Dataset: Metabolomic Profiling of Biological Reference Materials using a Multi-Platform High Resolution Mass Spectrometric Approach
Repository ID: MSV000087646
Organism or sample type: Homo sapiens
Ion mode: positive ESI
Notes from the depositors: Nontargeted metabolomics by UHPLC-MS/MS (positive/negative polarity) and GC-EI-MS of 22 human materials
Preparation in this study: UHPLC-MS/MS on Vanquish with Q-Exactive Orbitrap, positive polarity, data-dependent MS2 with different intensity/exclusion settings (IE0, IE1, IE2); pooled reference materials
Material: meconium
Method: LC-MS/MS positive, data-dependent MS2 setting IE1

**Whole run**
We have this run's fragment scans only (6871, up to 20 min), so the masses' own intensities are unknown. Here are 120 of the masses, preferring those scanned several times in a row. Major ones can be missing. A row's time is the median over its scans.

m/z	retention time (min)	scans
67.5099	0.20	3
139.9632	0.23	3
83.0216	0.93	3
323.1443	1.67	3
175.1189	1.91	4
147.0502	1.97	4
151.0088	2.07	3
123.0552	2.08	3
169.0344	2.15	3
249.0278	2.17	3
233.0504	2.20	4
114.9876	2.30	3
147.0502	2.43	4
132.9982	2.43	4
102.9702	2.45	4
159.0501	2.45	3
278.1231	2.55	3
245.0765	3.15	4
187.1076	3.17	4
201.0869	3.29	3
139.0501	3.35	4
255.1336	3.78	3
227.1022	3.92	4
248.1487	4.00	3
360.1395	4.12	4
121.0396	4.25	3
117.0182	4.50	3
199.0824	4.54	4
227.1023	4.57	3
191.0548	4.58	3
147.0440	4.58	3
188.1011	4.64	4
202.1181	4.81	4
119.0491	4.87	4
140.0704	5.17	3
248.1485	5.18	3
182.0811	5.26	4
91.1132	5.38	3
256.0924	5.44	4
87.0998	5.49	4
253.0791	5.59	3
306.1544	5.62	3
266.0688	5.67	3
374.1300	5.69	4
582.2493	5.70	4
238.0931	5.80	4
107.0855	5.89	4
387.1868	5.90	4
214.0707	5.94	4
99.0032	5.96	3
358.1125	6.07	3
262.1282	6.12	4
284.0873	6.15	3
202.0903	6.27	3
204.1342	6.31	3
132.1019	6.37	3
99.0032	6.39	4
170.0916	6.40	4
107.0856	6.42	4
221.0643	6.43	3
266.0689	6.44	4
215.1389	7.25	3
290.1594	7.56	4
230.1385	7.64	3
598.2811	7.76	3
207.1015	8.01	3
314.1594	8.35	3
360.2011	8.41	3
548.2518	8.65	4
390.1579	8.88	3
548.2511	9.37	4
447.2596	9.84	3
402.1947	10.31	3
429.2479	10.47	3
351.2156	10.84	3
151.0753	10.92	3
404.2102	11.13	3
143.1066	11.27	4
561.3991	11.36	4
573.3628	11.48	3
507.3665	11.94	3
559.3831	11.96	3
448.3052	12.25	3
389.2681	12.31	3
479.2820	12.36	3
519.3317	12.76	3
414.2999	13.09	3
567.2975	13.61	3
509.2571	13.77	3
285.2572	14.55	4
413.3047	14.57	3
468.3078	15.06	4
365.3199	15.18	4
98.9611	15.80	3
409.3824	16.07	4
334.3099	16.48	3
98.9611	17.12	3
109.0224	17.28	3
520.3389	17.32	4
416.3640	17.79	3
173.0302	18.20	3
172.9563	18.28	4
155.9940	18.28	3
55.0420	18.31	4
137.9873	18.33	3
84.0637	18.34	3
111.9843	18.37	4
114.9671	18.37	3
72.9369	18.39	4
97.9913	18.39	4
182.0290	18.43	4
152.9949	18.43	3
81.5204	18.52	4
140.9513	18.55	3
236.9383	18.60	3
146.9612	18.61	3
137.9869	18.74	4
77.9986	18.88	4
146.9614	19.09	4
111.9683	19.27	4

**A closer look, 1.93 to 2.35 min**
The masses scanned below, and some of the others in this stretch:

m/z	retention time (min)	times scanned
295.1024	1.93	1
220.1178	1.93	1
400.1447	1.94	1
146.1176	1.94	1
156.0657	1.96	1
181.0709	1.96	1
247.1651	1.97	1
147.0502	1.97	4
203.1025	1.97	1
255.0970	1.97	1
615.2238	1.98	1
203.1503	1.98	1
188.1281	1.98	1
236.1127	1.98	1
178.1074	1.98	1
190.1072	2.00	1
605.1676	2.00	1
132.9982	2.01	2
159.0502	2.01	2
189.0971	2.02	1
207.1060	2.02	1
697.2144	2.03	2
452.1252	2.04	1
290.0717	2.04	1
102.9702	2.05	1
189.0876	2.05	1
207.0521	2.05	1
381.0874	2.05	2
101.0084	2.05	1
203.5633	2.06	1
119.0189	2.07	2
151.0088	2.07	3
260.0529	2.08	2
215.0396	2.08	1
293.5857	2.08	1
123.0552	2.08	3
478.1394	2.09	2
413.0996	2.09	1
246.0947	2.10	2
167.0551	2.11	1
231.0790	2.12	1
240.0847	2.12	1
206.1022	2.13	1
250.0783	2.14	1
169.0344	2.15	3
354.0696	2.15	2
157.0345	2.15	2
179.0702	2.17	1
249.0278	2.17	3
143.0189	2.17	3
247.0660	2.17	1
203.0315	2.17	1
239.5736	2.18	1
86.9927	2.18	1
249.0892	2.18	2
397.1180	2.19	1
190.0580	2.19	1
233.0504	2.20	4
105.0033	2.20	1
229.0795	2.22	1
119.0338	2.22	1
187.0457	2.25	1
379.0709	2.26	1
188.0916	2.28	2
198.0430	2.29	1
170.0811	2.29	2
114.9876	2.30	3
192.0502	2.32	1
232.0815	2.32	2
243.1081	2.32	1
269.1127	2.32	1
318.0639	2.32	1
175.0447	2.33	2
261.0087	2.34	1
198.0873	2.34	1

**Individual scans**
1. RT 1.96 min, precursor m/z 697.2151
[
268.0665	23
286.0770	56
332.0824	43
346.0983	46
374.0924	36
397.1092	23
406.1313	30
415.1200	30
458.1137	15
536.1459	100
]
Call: Tentative composition C26H42NaO20+. This ion alone may not settle the call.
Peak assignments: 415.1200 C16H24NaO11+; 397.1092 C16H22NaO10+; 346.0983 C25H14O2+•

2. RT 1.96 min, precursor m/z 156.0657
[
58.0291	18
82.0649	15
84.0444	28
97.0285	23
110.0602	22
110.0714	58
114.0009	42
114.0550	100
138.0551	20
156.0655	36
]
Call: Tentative composition C7H10NO3+. A better scan would help confirm this.
Peak assignments: 156.0655 C7H10NO3+ (precursor); 138.0551 C7H8NO2+ (H2O lost); 114.0550 C5H8NO2+ (C2H2O lost); 110.0602 C6H8NO+ (CH2O2 lost); 97.0285 C5H5O2+ (C2H5NO lost); 84.0444 C4H6NO+ (C3H4O2 lost); 82.0649 C5H8N+ (C2H2O3 lost); 58.0291 C2H4NO+ (C5H6O2 lost)

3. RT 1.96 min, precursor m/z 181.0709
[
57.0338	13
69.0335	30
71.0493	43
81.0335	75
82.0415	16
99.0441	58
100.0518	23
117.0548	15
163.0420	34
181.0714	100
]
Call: Likely formula C6H12O6 ([M+H]+, ion C6H13O6+).
Peak assignments: 181.0714 C6H13O6+ (precursor); 117.0548 C5H9O3+ (CH2O2 + H2O lost); 99.0441 C5H7O2+; 81.0335 C5H5O+; 71.0493 C4H7O+ (C2H6O5 lost); 69.0335 C4H5O+; 57.0338 C3H5O+ (C3H8O5 lost)
Chance of each structure for C6H12O6 [M+H]+: 3-deoxy-arabino-hexonic acid, O=C(O)C(O)CC(O)C(O)CO, p=0.40; 2,3,4,5-tetrahydroxypentyl formate, O=COCC(O)C(O)C(O)CO, p=0.05; 2,3,4,5-tetrahydroxyhexanoic acid, CC(O)C(O)C(O)C(O)C(=O)O, p=0.04; none of these, p=0.51

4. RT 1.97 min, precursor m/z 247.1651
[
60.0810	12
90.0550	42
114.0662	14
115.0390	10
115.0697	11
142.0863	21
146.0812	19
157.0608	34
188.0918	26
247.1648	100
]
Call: The ion is C11H23N2O4+.
Peak assignments: 247.1648 C11H23N2O4+ (precursor); 188.0918 C8H14NO4+ (C3H9N lost); 146.0812 C6H12NO3+ (C5H11NO lost); 142.0863 C7H12NO2+ (C4H11NO2 lost); 115.0390 C5H7O3+ (C6H16N2O lost); 90.0550 C3H8NO2+ (C8H15NO2 lost); 60.0810 C3H10N+ (C8H13NO4 lost)
Chance of each structure for C11H23N2O4 [M]+: CC(=O)NC(C(=O)O)C(O)CCC[N+](C)(C)C (in silico), p=0.13; none of these, p=0.87

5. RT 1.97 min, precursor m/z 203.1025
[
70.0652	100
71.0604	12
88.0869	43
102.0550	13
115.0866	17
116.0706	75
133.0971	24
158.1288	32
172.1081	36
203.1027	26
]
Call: Likely formula C8H14N2O4 ([M+H]+, ion C8H15N2O4+). Class: Carboxylic acids and derivatives.
Peak assignments: 203.1027 C8H15N2O4+ (precursor); 133.0971 C5H13N2O2+ (C3H2O2 lost); 116.0706 C5H10NO2+ (C3H5NO2 lost); 115.0866 C5H11N2O+ (C3H4O3 lost); 102.0550 C4H8NO2+ (C4H7NO2 lost); 71.0604 C3H7N2+ (C5H8O4 lost); 70.0652 C4H8N+ (C4H7NO4 lost)

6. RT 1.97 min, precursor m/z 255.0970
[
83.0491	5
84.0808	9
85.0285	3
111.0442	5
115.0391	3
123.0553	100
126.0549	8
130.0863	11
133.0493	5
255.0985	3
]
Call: Formula C11H15N2O5, ion [M]+. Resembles Nicotinamide riboside (O=C(N)c1ccc[n+](C2OC(CO)C(O)C2O)c1) but not peak for peak; possibly an isomer. Compound class: Organic oxygen compounds > Organooxygen compounds.
Peak assignments: 255.0985 C11H15N2O5+ (precursor); 133.0493 C5H9O4+ (C6H6N2O lost); 123.0553 C6H7N2O+ (C5H8O4 lost); 115.0391 C5H7O3+ (C6H8N2O2 lost); 85.0285 C4H5O2+ (C7H10N2O3 lost)

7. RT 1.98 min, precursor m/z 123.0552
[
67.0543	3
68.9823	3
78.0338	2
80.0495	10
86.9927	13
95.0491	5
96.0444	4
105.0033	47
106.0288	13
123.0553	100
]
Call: The ion is C6H7N2O+.

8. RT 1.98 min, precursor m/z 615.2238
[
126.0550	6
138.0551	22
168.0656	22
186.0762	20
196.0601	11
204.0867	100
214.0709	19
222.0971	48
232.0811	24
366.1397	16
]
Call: Likely formula C23H38N2O17 ([M+H]+, ion C23H39N2O17+). Class: Organooxygen compounds.
Peak assignments: 366.1397 C14H24NO10+; 232.0811 C9H14NO6+; 222.0971 C8H16NO6+; 214.0709 C9H12NO5+; 204.0867 C8H14NO5+; 196.0601 C9H10NO4+; 186.0762 C8H12NO4+; 168.0656 C8H10NO3+; 138.0551 C7H8NO2+; 126.0550 C6H8NO2+
Chance of each structure for C23H38N2O17 [M+H]+: COC1C(O)C(CO)OC(OC2C(C(=O)O)OC(OC3C(O)C(CO)OC(O)C3NC(C)=O)C(O)C2O)C1NC(C)=O, p=0.07; COC1OC(CO)C(OC2OC(C(=O)O)C(OC3OC(CO)C(O)C(O)C3NC(C)=O)C(O)C2O)C(O)C1NC(C)=O, p=0.04; none of these, p=0.89

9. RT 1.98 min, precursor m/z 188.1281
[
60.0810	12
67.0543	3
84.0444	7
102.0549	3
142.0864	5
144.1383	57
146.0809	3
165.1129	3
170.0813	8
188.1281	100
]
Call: The ion is C9H18NO3+.
Peak assignments: 188.1281 C9H18NO3+ (precursor); 146.0809 C6H12NO3+ (C3H6 lost); 144.1383 C8H18NO+ (CO2 lost); 142.0864 C7H12NO2+ (C2H6O lost); 102.0549 C4H8NO2+ (C5H10O lost); 84.0444 C4H6NO+ (C5H12O2 lost); 67.0543 C5H7+ (C4H11NO3 lost); 60.0810 C3H10N+ (C6H8O3 lost)

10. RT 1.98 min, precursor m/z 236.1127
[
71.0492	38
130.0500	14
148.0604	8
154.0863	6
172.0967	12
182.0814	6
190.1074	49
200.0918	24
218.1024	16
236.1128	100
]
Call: Level 3: related to the [M+H]+ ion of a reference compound, CC(CO)NC(CCC(=O)O)C(=O)O, with +CH2O (+30.0106 Da). That gives C9H17NO6 ([M+H]+). The link is tentative.
Peak assignments: 236.1128 C9H18NO6+ (precursor); 218.1024 C9H16NO5+ (H2O lost); 200.0918 C9H14NO4+ (2 H2O lost); 190.1074 C8H16NO4+ (CH2O2 lost); 172.0967 C8H14NO3+ (CH2O2 + H2O lost); 154.0863 C8H12NO2+; 148.0604 C5H10NO4+ (C4H8O2 lost); 130.0500 C5H8NO3+ (C4H10O3 lost)

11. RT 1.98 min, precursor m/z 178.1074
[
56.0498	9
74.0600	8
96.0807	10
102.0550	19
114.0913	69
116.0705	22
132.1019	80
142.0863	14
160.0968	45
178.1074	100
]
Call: Likely formula C7H15NO4 ([M+H]+, ion C7H16NO4+). Class: Carboxylic acids and derivatives.
Peak assignments: 178.1074 C7H16NO4+ (precursor); 160.0968 C7H14NO3+ (H2O lost); 142.0863 C7H12NO2+ (2 H2O lost); 132.1019 C6H14NO2+ (CH2O2 lost); 116.0705 C5H10NO2+ (C2H6O2 lost); 114.0913 C6H12NO+ (CH2O2 + H2O lost); 102.0550 C4H8NO2+ (C3H8O2 lost); 96.0807 C6H10N+; 74.0600 C3H8NO+ (C4H8O3 lost); 56.0498 C3H6N+ (C4H10O4 lost)
Chance of each structure for C7H15NO4 [M+H]+: CC(O)CNC(C(=O)O)C(C)O, p=0.07; CC(CO)NC(C(=O)O)C(C)O, p=0.07; none of these, p=0.86

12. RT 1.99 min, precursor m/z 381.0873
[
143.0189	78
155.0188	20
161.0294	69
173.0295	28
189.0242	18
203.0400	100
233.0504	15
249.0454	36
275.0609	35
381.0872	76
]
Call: Losses from the precursor: C5H8O4 to 249.0454. Candidate ion formulas, none certain: C18H18N2NaO4S+ 0.17.

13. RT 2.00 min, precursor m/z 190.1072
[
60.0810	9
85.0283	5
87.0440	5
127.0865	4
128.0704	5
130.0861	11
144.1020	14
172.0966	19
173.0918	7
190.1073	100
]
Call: The ion is C8H16NO4+. Possibly formed in the source.
Peak assignments: 190.1073 C8H16NO4+ (precursor); 172.0966 C8H14NO3+ (H2O lost); 144.1020 C7H14NO2+ (CH2O2 lost); 130.0861 C6H12NO2+ (C2H4O2 lost); 128.0704 C6H10NO2+ (C2H6O2 lost); 87.0440 C4H7O2+ (C4H9NO2 lost); 85.0283 C4H5O2+ (C4H11NO2 lost); 60.0810 C3H10N+ (C5H6O4 lost)

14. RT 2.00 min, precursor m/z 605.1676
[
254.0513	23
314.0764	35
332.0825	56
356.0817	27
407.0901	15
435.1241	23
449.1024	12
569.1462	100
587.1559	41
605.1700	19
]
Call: Losses from the precursor: H2O to 587.1559, 2 H2O to 569.1462.

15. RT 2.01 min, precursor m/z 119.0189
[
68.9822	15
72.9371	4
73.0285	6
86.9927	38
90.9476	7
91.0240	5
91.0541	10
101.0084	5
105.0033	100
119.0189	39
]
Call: Probably not a sample metabolite as such: magnesium adduct ion, MgC2H7O4+.

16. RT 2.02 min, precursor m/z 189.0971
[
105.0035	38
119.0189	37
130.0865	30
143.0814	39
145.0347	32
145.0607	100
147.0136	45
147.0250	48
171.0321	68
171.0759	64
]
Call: Fragments with one fitting formula: 145.0607 C5H9N2O3+, 143.0814 C6H11N2O2+.

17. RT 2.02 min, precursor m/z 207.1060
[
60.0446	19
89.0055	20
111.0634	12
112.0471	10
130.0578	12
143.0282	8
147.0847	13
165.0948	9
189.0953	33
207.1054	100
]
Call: Losses from the precursor: H2O to 189.0953, C2H2O to 165.0948, C2H4O2 to 147.0847.

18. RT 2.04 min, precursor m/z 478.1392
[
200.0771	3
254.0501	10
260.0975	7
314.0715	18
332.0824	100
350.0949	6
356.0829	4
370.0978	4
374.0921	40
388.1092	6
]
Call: Losses from the precursor: C6H10O4 to 332.0824.

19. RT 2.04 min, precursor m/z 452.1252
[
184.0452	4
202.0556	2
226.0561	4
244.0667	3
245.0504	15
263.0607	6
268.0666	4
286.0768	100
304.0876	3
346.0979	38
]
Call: No confident match or formula.

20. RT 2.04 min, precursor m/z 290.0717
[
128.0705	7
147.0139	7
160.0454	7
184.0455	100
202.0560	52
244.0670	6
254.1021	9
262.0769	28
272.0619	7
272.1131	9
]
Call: Losses from the precursor: CO to 262.0769.

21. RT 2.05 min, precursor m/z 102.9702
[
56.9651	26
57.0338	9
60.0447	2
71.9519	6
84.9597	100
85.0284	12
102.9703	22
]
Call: Likely inorganic or metal-containing ion. A better scan would help confirm this.

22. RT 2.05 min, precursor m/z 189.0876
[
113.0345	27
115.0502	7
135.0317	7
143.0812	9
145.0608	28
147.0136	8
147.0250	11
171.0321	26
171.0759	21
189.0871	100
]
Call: Losses from the precursor: CH2O2 to 143.0812. Fragments with one fitting formula: 171.0759 C7H11N2O3+, 145.0608 C5H9N2O3+, 143.0812 C6H11N2O2+, 115.0502 C4H7N2O2+, 113.0345 C4H5N2O2+.

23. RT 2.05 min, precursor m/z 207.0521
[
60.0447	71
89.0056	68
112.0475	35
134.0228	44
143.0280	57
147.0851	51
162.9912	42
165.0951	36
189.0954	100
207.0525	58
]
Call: Fragments with one fitting formula: 60.0447 C2H6NO+.

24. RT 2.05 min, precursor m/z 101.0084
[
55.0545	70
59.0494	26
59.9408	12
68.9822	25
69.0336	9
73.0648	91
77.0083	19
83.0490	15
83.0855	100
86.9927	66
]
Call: Losses from the precursor: CH4O to 68.9822.

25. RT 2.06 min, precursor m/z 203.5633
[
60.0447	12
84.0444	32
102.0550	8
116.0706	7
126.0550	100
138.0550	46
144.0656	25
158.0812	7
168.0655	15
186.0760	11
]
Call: Unknown.

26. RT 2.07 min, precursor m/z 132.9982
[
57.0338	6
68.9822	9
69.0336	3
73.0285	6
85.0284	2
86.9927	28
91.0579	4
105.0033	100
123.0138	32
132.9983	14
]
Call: Probably not a sample metabolite as such: magnesium adduct ion, MgC2H5O5+.

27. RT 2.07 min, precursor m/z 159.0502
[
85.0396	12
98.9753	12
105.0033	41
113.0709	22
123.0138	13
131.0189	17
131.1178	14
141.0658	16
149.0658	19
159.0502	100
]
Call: Losses from the precursor: C2H4 to 131.0189. Fragments with one fitting formula: 85.0396 C3H5N2O+.

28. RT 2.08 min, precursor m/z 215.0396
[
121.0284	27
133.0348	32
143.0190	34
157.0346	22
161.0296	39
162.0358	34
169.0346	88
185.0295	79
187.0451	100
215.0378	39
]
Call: Losses from the precursor: CO to 187.0451, CH2O to 185.0295, CH2O2 to 169.0346.

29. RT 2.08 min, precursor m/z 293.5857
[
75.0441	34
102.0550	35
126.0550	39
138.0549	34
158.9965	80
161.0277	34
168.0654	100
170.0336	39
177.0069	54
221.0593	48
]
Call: Fragments with one fitting formula: 75.0441 C3H7O2+.

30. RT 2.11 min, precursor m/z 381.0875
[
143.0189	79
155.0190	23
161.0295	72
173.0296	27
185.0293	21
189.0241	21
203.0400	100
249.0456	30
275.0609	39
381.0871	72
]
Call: Losses from the precursor: C5H8O4 to 249.0456. Candidate ion formulas, none certain: C18H18N2NaO4S+ 0.23.

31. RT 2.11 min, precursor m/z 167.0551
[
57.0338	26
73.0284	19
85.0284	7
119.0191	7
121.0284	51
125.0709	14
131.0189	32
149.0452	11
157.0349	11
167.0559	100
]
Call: Likely formula C5H10O6 ([M+H]+, ion C5H11O6+).

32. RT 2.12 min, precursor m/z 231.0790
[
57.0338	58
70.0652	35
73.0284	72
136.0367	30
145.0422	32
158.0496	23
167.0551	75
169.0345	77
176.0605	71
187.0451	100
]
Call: Fragments with one fitting formula: 73.0284 C3H5O2+, 70.0652 C4H8N+, 57.0338 C3H5O+. Often a marker: 70.0652 (proline immonium); isomers are possible.

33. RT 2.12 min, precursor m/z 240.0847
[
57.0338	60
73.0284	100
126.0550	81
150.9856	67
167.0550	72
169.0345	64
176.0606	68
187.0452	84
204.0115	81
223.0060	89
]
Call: Fragments with one fitting formula: 126.0550 C6H8NO2+, 73.0284 C3H5O2+, 57.0338 C3H5O+.

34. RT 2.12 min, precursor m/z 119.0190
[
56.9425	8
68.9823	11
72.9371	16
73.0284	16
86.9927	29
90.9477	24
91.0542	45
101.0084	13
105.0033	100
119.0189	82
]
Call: Probably not a sample metabolite as such: magnesium adduct ion, MgC2H7O4+.

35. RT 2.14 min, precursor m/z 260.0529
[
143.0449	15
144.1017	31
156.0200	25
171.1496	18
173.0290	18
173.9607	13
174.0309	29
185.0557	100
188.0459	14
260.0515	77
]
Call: The ion is C8H15KNO6+. This ion alone may not settle the call.

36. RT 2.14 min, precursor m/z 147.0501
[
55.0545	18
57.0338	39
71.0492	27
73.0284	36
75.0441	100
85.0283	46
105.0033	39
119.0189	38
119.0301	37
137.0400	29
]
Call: Losses from the precursor: C2H4 to 119.0189, C3H6 to 105.0033.

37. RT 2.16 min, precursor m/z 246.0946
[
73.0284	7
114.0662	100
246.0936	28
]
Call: Tentative composition C8H17NNaO6+. This ion alone may not settle the call.

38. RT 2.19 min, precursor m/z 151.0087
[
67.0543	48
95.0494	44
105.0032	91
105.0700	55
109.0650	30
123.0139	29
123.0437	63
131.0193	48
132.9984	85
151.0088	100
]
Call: Losses from the precursor: H2O to 132.9984, CO to 123.0139, CH2O2 to 105.0032.

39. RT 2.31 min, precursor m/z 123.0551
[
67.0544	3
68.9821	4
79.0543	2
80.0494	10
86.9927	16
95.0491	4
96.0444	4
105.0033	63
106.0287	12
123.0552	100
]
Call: The ion is C6H7N2O+.

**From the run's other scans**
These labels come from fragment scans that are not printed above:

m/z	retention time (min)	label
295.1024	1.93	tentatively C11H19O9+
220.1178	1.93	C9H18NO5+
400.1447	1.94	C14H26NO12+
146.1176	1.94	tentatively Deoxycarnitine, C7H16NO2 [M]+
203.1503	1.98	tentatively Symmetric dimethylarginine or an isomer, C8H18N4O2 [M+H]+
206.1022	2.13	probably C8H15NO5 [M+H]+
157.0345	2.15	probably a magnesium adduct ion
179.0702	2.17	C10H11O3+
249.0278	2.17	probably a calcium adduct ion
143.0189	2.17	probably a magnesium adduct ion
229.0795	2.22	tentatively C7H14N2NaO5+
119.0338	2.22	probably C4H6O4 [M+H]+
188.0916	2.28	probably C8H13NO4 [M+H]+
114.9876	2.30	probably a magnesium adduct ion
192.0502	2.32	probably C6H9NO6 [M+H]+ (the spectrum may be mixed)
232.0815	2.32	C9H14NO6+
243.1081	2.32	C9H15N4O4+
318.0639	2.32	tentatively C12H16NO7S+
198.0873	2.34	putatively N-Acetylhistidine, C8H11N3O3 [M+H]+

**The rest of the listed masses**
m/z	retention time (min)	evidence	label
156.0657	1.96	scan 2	tentatively C7H10NO3+
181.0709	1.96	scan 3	probably C6H12O6 [M+H]+
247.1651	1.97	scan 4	C11H23N2O4+
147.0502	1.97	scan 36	unlabelled
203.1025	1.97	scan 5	probably C8H14N2O4 [M+H]+
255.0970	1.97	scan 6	tentatively Nicotinamide riboside or an isomer, C11H15N2O5 [M]+
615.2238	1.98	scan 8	probably C23H38N2O17 [M+H]+
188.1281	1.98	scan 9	C9H18NO3+
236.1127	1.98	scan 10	probably C9H17NO6 [M+H]+
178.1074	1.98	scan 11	probably C7H15NO4 [M+H]+
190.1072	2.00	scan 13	C8H16NO4+
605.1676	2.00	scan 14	unlabelled
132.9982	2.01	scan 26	probably a magnesium adduct ion
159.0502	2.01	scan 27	unlabelled
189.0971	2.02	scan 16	unlabelled
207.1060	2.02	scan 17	unlabelled
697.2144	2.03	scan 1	tentatively C26H42NaO20+
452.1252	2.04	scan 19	unlabelled
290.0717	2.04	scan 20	unlabelled
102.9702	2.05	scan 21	probably an inorganic or metal-containing ion
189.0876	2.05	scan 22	unlabelled
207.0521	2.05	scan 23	unlabelled
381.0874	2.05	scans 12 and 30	unlabelled
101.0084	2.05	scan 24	unlabelled
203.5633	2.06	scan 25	unlabelled
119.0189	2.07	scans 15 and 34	probably a magnesium adduct ion
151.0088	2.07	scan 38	unlabelled
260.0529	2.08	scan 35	probably C8H15KNO6+
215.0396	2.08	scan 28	unlabelled
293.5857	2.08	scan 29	unlabelled
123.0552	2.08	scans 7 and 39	probably C6H7N2O+
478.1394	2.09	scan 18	unlabelled
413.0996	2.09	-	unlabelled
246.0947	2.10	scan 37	tentatively C8H17NNaO6+
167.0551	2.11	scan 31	probably C5H10O6 [M+H]+
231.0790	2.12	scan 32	unlabelled
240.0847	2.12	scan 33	unlabelled
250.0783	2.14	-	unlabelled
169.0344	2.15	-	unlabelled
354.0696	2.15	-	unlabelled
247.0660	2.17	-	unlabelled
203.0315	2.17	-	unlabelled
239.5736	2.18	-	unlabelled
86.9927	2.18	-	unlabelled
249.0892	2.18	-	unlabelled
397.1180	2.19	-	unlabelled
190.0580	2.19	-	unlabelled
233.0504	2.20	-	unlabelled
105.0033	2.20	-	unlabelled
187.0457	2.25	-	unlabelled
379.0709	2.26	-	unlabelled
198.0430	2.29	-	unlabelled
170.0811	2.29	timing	probably [M+H-H2O]+ of the molecule that gives 188.0916 (C8H13NO4)
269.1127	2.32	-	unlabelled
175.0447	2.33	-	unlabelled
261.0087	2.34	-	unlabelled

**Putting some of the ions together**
- At 2.28 min, 2 masses probably come from one molecule, C8H13NO4: 188.0916 [M+H]+ and 170.0811 [M+H-H2O]+.